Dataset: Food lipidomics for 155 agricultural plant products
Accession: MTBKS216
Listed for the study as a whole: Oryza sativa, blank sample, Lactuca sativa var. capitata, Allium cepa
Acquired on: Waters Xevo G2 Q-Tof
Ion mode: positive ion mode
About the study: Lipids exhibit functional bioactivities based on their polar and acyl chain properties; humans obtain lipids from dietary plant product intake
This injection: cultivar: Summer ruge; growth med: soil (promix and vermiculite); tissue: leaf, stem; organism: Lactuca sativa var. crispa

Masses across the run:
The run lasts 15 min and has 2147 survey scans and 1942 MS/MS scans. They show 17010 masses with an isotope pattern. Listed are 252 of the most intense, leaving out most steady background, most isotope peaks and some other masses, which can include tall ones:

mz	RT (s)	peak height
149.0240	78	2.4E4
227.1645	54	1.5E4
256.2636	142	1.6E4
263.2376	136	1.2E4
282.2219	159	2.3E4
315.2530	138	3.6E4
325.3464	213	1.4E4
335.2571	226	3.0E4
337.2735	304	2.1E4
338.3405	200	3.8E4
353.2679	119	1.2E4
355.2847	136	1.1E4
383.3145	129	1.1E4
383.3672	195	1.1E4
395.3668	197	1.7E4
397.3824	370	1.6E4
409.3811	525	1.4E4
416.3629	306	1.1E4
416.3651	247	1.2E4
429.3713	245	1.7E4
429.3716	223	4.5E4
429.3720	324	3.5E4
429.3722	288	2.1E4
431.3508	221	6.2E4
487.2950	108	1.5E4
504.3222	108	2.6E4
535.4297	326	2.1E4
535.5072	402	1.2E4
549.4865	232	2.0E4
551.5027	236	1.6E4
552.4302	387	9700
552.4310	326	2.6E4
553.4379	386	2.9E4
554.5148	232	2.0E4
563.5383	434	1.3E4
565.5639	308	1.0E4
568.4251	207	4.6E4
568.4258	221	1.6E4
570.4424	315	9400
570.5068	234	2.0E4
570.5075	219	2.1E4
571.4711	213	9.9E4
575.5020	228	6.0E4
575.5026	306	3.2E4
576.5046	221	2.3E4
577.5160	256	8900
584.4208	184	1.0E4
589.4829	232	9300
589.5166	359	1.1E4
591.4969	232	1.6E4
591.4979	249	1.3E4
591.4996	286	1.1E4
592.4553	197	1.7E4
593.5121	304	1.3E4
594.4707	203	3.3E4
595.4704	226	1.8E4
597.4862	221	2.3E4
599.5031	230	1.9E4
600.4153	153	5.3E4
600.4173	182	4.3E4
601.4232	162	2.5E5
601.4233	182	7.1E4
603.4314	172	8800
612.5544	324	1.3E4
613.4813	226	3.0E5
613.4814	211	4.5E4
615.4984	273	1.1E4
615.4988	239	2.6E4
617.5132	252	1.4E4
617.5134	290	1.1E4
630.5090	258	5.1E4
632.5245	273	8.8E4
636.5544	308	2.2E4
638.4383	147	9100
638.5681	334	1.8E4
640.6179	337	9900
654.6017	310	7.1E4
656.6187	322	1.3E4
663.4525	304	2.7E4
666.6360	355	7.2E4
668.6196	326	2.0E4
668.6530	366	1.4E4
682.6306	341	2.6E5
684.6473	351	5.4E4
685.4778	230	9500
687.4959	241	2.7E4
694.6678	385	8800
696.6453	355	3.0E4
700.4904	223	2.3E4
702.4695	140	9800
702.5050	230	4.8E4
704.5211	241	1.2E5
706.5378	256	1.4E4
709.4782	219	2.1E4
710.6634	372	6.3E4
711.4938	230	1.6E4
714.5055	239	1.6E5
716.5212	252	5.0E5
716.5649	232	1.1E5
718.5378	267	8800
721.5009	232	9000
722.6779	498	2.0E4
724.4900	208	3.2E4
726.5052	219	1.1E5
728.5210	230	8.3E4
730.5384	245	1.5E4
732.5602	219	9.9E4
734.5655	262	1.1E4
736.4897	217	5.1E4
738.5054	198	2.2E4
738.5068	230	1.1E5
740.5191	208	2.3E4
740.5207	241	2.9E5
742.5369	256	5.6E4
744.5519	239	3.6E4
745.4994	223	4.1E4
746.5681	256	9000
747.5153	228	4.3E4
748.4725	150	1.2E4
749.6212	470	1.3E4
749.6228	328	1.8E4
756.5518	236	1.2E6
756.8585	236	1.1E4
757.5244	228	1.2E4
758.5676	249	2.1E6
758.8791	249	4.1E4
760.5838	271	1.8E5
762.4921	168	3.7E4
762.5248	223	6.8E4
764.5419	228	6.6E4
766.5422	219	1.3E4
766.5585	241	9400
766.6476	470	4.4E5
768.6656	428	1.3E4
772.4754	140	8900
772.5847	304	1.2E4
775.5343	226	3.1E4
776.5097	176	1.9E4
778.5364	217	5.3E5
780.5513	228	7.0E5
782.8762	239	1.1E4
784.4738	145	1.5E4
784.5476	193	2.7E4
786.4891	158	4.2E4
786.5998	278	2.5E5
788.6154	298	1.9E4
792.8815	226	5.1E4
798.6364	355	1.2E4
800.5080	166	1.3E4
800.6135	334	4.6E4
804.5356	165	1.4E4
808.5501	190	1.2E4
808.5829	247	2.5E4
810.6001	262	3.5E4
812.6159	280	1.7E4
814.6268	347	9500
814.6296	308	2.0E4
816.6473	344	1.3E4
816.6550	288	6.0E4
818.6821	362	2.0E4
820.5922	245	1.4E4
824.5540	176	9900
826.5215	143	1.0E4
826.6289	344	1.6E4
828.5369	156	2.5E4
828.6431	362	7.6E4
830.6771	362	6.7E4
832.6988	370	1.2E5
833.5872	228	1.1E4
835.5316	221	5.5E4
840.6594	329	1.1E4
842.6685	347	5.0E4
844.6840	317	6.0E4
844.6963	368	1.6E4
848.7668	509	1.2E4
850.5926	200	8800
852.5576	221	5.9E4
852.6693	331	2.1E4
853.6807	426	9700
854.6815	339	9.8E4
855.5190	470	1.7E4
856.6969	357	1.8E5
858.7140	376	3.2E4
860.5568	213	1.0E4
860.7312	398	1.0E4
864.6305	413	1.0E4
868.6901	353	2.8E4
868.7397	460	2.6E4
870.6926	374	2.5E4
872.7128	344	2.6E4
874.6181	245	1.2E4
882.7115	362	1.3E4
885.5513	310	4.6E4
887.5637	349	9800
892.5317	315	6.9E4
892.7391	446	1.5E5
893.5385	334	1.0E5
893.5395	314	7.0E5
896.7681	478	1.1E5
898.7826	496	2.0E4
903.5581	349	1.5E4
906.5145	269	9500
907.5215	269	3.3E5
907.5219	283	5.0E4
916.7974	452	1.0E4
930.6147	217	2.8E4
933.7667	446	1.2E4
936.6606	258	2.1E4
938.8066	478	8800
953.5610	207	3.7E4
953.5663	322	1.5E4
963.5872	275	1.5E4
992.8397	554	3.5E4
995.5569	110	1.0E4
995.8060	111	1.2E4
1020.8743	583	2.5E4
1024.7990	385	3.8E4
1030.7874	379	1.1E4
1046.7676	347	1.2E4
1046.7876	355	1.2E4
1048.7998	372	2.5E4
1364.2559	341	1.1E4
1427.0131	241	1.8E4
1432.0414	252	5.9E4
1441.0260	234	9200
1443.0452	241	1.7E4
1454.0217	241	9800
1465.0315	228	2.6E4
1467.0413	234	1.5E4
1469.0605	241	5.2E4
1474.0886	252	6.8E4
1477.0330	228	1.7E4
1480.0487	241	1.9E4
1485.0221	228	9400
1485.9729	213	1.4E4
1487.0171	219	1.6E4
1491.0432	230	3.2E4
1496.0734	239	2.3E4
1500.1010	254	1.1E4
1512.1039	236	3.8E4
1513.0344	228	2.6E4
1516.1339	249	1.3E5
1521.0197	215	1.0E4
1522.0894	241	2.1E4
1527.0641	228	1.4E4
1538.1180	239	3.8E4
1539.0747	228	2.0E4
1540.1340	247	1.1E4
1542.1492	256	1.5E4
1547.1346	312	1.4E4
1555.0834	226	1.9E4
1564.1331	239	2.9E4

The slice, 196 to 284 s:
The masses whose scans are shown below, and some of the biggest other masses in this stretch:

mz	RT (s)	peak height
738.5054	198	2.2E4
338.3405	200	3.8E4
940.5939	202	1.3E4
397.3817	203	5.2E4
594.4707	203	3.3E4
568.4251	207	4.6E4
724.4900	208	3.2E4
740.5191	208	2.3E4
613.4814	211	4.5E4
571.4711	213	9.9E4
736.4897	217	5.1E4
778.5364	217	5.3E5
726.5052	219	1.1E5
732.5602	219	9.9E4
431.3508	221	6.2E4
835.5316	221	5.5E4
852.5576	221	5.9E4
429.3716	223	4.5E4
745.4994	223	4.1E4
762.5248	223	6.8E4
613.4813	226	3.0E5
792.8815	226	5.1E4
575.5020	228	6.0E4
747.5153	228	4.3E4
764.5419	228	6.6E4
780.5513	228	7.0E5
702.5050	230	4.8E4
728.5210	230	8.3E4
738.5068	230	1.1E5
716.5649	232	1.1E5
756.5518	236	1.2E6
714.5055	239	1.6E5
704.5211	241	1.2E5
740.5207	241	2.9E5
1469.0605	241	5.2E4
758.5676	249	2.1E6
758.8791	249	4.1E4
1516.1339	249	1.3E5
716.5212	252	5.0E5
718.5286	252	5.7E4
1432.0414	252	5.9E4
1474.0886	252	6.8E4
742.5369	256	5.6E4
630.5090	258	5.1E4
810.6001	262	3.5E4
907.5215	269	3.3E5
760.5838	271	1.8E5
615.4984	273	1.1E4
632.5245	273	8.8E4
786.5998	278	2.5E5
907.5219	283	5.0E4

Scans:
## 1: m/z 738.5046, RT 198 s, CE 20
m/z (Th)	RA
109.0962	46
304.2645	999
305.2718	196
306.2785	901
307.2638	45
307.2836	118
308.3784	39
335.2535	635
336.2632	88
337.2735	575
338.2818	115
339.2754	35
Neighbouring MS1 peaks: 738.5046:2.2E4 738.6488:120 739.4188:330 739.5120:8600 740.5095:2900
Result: Likely formula C41H72NO8P ([M+H]+, ion C41H73NO8P+). Class: Glycerophospholipids.
Peak assignments: 304.2645 C20H34NO+ | 306.2785 C20H36NO+ | 307.2638 C20H35O2+ | 336.2632 C17H39NO3P+ | 337.2735 C21H37O3+

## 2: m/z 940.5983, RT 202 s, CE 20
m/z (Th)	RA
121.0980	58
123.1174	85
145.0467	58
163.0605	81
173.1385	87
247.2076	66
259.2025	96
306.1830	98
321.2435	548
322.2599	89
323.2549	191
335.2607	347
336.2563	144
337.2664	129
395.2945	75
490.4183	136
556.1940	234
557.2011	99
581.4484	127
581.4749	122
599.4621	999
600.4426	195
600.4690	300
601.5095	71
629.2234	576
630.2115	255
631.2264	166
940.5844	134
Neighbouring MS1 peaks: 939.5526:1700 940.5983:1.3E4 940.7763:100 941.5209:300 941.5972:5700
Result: Precursor ion composition C50H86NO15+; no structure assigned.
Peak assignments: 123.1174 C9H15+ | 163.0605 C6H11O5+ | 247.2076 C17H27O+ | 321.2435 C20H33O3+ | 322.2599 C16H36NO5+ | 323.2549 C20H35O3+ | 336.2563 C20H34NO3+ | 395.2945 C27H39O2+ | 581.4749 C35H65O6+ | 599.4621 C38H63O5+ | 600.4426 C33H62NO8+ | 600.4690 C37H62NO5+ | 601.5095 C35H69O7+

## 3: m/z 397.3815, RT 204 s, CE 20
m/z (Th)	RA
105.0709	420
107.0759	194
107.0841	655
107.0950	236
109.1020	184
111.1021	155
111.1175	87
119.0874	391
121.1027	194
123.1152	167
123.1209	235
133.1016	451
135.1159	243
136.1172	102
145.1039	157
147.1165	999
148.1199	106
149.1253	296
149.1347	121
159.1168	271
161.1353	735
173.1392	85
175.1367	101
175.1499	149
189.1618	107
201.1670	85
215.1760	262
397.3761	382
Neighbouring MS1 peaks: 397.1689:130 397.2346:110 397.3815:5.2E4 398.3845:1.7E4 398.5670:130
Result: The ion is C29H49+. May be an in-source fragment.
Peak assignments: 105.0709 C8H9+ | 107.0841 C8H11+ | 109.1020 C8H13+ | 111.1175 C8H15+ | 121.1027 C9H13+ | 123.1152 C9H15+ | 133.1016 C10H13+ | 135.1159 C10H15+ | 147.1165 C11H15+ | 159.1168 C12H15+ | 175.1499 C13H19+ | 189.1618 C14H21+

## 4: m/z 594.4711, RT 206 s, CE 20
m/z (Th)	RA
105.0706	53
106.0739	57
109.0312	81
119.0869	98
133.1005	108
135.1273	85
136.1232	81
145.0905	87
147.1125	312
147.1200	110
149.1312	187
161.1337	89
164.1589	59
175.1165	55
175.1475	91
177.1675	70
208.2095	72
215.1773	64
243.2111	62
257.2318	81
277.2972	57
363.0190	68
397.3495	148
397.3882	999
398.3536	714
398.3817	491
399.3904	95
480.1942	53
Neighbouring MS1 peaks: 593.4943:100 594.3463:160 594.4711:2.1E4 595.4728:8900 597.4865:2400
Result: Best ion formula, uncertain: C35H64NO6+. Class: Steroids and steroid derivatives.
Peak assignments: 105.0706 C8H9+ | 119.0869 C9H11+ | 133.1005 C10H13+ | 149.1312 C11H17+ | 161.1337 C12H17+ | 175.1475 C13H19+ | 215.1773 C16H23+ | 243.2111 C18H27+ | 398.3817 C28H48N+

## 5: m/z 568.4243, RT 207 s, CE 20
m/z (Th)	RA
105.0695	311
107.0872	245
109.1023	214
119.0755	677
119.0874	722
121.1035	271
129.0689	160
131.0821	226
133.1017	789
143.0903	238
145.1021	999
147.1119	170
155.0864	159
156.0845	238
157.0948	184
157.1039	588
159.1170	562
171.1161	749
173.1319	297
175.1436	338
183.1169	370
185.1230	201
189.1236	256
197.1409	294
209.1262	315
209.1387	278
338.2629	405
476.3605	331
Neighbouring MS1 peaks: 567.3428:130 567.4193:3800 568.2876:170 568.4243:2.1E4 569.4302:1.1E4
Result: Best ion formula, uncertain: C40H55O2+. The selected precursor is its M+1 isotope peak.

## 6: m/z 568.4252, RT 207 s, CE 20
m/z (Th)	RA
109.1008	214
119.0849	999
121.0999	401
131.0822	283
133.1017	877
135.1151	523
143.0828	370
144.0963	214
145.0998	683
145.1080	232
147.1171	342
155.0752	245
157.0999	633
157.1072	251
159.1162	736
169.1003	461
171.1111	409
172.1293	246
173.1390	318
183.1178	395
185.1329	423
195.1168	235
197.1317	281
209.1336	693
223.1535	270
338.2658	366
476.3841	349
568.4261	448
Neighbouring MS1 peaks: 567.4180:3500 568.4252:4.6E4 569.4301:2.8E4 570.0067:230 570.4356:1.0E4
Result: Best ion formula, uncertain: C40H55O2+. The selected precursor is its M+1 isotope peak.

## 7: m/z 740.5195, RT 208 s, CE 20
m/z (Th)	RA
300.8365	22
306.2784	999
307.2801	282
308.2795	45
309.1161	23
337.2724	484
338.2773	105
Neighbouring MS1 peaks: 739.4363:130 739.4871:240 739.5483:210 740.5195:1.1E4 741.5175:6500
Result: [M+H]+ of C41H74NO8P; probably LNAPE 18:2/N-18:2, CCCCCC=CCC=CCCCCCCCC(=O)NCCOP(=O)(O)OCC(O)COC(=O)CCCCCCCC=CCC=CCCCCC or a near isomer. Class: Glycerophospholipids.
Peak assignments: 306.2784 C20H36NO+ | 337.2724 C21H37O3+

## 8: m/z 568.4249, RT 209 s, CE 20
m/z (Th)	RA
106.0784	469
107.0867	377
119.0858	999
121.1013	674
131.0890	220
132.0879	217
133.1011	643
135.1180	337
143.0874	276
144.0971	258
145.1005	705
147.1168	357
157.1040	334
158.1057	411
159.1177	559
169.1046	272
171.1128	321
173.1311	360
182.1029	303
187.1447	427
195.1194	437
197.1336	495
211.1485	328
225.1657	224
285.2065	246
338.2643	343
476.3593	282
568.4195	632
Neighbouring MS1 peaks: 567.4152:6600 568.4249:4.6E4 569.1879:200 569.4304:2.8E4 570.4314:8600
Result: Best ion formula, uncertain: C40H55O2+. The selected precursor is its M+1 isotope peak.

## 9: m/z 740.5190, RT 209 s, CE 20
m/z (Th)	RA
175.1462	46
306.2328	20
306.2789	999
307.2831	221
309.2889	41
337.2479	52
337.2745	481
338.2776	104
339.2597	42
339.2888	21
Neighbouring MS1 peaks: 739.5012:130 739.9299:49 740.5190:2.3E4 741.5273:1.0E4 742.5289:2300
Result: [M+H]+ of C41H74NO8P; probably LNAPE 18:2/N-18:2, CCCCCC=CCC=CCCCCCCCC(=O)NCCOP(=O)(O)OCC(O)COC(=O)CCCCCCCC=CCC=CCCCCC or a near isomer. Class: Glycerophospholipids.
Peak assignments: 175.1462 C13H19+ | 306.2789 C20H36NO+ | 337.2479 C17H38O4P+ | 337.2745 C21H37O3+

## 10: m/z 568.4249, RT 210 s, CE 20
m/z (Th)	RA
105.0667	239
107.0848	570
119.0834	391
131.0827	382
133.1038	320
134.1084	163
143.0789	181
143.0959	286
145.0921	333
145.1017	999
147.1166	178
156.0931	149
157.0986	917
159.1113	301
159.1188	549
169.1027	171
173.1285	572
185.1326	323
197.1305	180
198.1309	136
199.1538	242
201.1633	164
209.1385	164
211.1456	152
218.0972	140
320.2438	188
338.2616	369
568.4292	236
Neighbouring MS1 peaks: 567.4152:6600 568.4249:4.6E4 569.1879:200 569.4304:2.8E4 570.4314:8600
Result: Best ion formula, uncertain: C40H55O2+. The selected precursor is its M+1 isotope peak.

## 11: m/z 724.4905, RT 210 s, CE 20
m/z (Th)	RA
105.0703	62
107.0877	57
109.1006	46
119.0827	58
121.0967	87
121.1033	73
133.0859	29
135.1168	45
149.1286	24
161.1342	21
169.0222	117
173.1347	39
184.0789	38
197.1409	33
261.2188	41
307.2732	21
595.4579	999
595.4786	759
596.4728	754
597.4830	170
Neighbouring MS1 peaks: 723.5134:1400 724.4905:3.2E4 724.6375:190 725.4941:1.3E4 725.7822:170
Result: Best ion formula, uncertain: C40H71NO8P+. A better scan would help confirm this.

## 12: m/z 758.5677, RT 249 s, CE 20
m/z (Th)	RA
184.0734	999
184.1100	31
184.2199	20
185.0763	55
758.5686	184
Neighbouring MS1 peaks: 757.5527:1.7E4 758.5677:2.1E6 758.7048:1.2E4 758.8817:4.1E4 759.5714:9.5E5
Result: Level 3: PC 34:2 | C42H80NO8P | [M+H]+. Only the total of carbons and double bonds is known.
Peak assignments: 184.0734 C5H15NO4P+ | 758.5686 C42H81NO8P+ (precursor)

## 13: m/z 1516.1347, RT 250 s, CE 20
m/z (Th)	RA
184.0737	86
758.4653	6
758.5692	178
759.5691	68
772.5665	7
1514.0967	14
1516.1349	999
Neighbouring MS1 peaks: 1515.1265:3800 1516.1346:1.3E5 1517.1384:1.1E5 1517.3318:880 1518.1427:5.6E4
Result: Elutes with scan 12, and together they fit one molecule, C42H80NO8P, as [M+H]+ there and [2M+H]+ here. So this ion is probably C84H161N2O16P2+.

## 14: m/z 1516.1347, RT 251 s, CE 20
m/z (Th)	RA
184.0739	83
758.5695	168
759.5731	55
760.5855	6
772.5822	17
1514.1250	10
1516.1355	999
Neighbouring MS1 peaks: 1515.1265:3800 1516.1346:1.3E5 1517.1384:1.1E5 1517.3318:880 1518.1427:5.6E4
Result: Comes out with scan 12, and together they fit one molecule, C42H80NO8P, as [M+H]+ there and [2M+H]+ here. The ion is then C84H161N2O16P2+.

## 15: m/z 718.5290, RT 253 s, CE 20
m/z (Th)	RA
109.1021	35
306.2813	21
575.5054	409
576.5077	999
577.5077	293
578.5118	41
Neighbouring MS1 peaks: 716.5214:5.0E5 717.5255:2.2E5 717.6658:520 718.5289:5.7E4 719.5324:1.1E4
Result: Likely the lipid PE 34:2 (C39H74NO8P, [M+H]+). The selected precursor is its M+2 isotope peak.

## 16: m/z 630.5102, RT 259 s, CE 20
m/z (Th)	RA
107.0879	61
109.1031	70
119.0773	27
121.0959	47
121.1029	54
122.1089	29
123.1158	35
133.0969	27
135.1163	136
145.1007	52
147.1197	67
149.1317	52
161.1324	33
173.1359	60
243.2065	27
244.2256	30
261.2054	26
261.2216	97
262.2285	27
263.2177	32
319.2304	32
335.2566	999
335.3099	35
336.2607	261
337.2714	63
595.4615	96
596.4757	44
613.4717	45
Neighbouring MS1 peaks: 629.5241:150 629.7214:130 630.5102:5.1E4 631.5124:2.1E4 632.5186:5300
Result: Likely formula C39H64O5 ([M+NH4]+, ion C39H68NO5+). Class: Glycerolipids.
Peak assignments: 121.1029 C9H13+ | 135.1163 C10H15+ | 145.1007 C11H13+ | 149.1317 C11H17+ | 261.2216 C18H29O+ | 335.2566 C21H35O3+ | 337.2714 C21H37O3+

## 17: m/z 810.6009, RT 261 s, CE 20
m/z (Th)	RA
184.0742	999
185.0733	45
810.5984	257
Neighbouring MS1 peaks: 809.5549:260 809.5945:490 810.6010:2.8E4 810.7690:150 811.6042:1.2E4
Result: Likely formula C46H84NO8P ([M+H]+, ion C46H85NO8P+). Class: Glycerophospholipids.

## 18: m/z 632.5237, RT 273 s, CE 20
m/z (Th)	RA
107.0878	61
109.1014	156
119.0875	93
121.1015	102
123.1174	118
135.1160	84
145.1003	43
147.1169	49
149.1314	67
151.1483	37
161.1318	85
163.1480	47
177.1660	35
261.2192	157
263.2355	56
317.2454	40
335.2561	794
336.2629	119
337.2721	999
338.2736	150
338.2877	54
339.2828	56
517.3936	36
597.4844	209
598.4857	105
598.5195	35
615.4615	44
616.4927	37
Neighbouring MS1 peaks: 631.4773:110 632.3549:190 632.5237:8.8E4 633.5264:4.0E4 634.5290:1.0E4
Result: Fragments are those of a diacylglycerol. Mass fits DG 18:2_18:3, C39H66O5, as [M+NH4]+. Chain lengths come from the fragments; sn-positions and double-bond positions are open.
Peak assignments: 109.1014 C8H13+ | 121.1015 C9H13+ | 123.1174 C9H15+ | 135.1160 C10H15+ | 145.1003 C11H13+ | 147.1169 C11H15+ | 149.1314 C11H17+ | 161.1318 C12H17+ | 163.1480 C12H19+ | 261.2192 C18H29O+ | 263.2355 C18H31O+ | 335.2561 C21H35O3+ | 337.2721 C21H37O3+ | 338.2877 C24H36N+ | 597.4844 C39H65O4+ loss of H2O + NH3 | 598.4857 C38H64NO4+

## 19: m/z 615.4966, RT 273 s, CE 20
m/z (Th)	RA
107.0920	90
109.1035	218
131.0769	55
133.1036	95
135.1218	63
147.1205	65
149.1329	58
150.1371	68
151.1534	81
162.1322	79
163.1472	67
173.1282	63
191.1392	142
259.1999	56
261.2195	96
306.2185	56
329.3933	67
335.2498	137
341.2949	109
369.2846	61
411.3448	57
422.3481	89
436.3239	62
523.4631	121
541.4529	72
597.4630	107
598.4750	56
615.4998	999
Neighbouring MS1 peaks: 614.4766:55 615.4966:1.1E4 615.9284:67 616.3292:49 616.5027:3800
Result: Elutes with scan 18, and the two masses fit one molecule, C39H66O5, as [M+NH4]+ there and [M+H]+ here. The ion is then C39H67O5+.

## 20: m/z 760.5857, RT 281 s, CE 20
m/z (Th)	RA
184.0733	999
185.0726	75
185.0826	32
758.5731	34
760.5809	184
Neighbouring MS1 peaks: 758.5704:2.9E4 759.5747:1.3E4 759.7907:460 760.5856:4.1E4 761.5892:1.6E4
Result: PC 34:1, C42H82NO8P, [M+H]+; phosphatidylcholine by its class-specific fragments. Sum composition; the individual chains are not resolved.
Peak assignments: 184.0733 C5H15NO4P+ | 760.5809 C42H83NO8P+ (precursor)

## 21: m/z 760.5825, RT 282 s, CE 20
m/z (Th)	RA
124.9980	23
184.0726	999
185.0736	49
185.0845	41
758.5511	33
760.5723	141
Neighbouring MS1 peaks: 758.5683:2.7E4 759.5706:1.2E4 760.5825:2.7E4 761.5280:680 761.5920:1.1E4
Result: Level 3: PC 34:1 | C42H82NO8P | [M+H]+. Only the total of carbons and double bonds is known.
Peak assignments: 184.0726 C5H15NO4P+

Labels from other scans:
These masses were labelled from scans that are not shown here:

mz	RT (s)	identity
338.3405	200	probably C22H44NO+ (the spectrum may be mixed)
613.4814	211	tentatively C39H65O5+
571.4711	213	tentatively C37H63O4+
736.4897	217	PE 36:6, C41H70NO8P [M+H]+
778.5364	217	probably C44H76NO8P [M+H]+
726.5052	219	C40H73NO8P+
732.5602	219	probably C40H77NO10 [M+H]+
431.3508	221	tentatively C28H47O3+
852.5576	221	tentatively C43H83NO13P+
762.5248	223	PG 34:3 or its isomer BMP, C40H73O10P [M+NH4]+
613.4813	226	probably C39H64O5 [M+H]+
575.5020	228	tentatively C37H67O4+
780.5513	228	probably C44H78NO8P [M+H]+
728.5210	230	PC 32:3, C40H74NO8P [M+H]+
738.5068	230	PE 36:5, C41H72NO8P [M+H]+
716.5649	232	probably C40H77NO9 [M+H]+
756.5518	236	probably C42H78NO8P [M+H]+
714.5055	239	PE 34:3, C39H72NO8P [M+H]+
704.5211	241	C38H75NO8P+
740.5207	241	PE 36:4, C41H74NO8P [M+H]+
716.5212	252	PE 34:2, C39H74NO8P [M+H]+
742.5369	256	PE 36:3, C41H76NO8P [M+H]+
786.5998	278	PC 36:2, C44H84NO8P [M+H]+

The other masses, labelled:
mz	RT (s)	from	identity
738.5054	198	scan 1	probably C41H72NO8P [M+H]+
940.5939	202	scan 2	C50H86NO15+
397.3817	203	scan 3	probably C29H49+
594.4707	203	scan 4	tentatively C35H64NO6+
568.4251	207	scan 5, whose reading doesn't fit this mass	unknown
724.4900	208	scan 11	tentatively C40H71NO8P+
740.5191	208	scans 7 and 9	likely LNAPE 18:2/N-18:2 or an isomer, C41H74NO8P [M+H]+
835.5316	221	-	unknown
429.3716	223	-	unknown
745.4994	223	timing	probably [M+H]+ of the molecule that gives 762.5248 (PG 34:3 or its isomer BMP)
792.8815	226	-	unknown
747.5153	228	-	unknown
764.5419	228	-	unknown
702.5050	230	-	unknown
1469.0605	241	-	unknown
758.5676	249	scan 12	PC 34:2, C42H80NO8P [M+H]+
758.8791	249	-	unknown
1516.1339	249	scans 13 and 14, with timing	probably [2M+H]+ of the molecule that gives 758.5676 (PC 34:2)
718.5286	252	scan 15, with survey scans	probably an isotope peak of 716.5212
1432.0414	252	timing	probably [2M+H]+ of the molecule that gives 716.5212 (PE 34:2)
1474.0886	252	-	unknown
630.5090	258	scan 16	probably C39H64O5 [M+NH4]+
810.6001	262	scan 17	probably C46H84NO8P [M+H]+
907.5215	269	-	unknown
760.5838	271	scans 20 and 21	PC 34:1, C42H82NO8P [M+H]+
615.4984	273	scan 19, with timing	probably [M+H]+ of the molecule that gives 632.5245 (DG 18:2_18:3)
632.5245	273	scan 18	DG 18:2_18:3, C39H66O5 [M+NH4]+
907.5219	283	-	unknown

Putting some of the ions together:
- At 223 s, 2 masses probably come from one molecule, PG 34:3 or its isomer BMP (C40H73O10P): 762.5248 [M+NH4]+ and 745.4994 [M+H]+.
- At 249 s, 2 masses probably come from one molecule, PC 34:2 (C42H80NO8P): 758.5676 [M+H]+ and 1516.1339 [2M+H]+.
- At 252 s, 2 masses probably come from one molecule, PE 34:2 (C39H74NO8P): 716.5212 [M+H]+ and 1432.0414 [2M+H]+.
- At 273 s, 2 masses probably come from one molecule, DG 18:2_18:3 (C39H66O5): 632.5245 [M+NH4]+ and 615.4984 [M+H]+.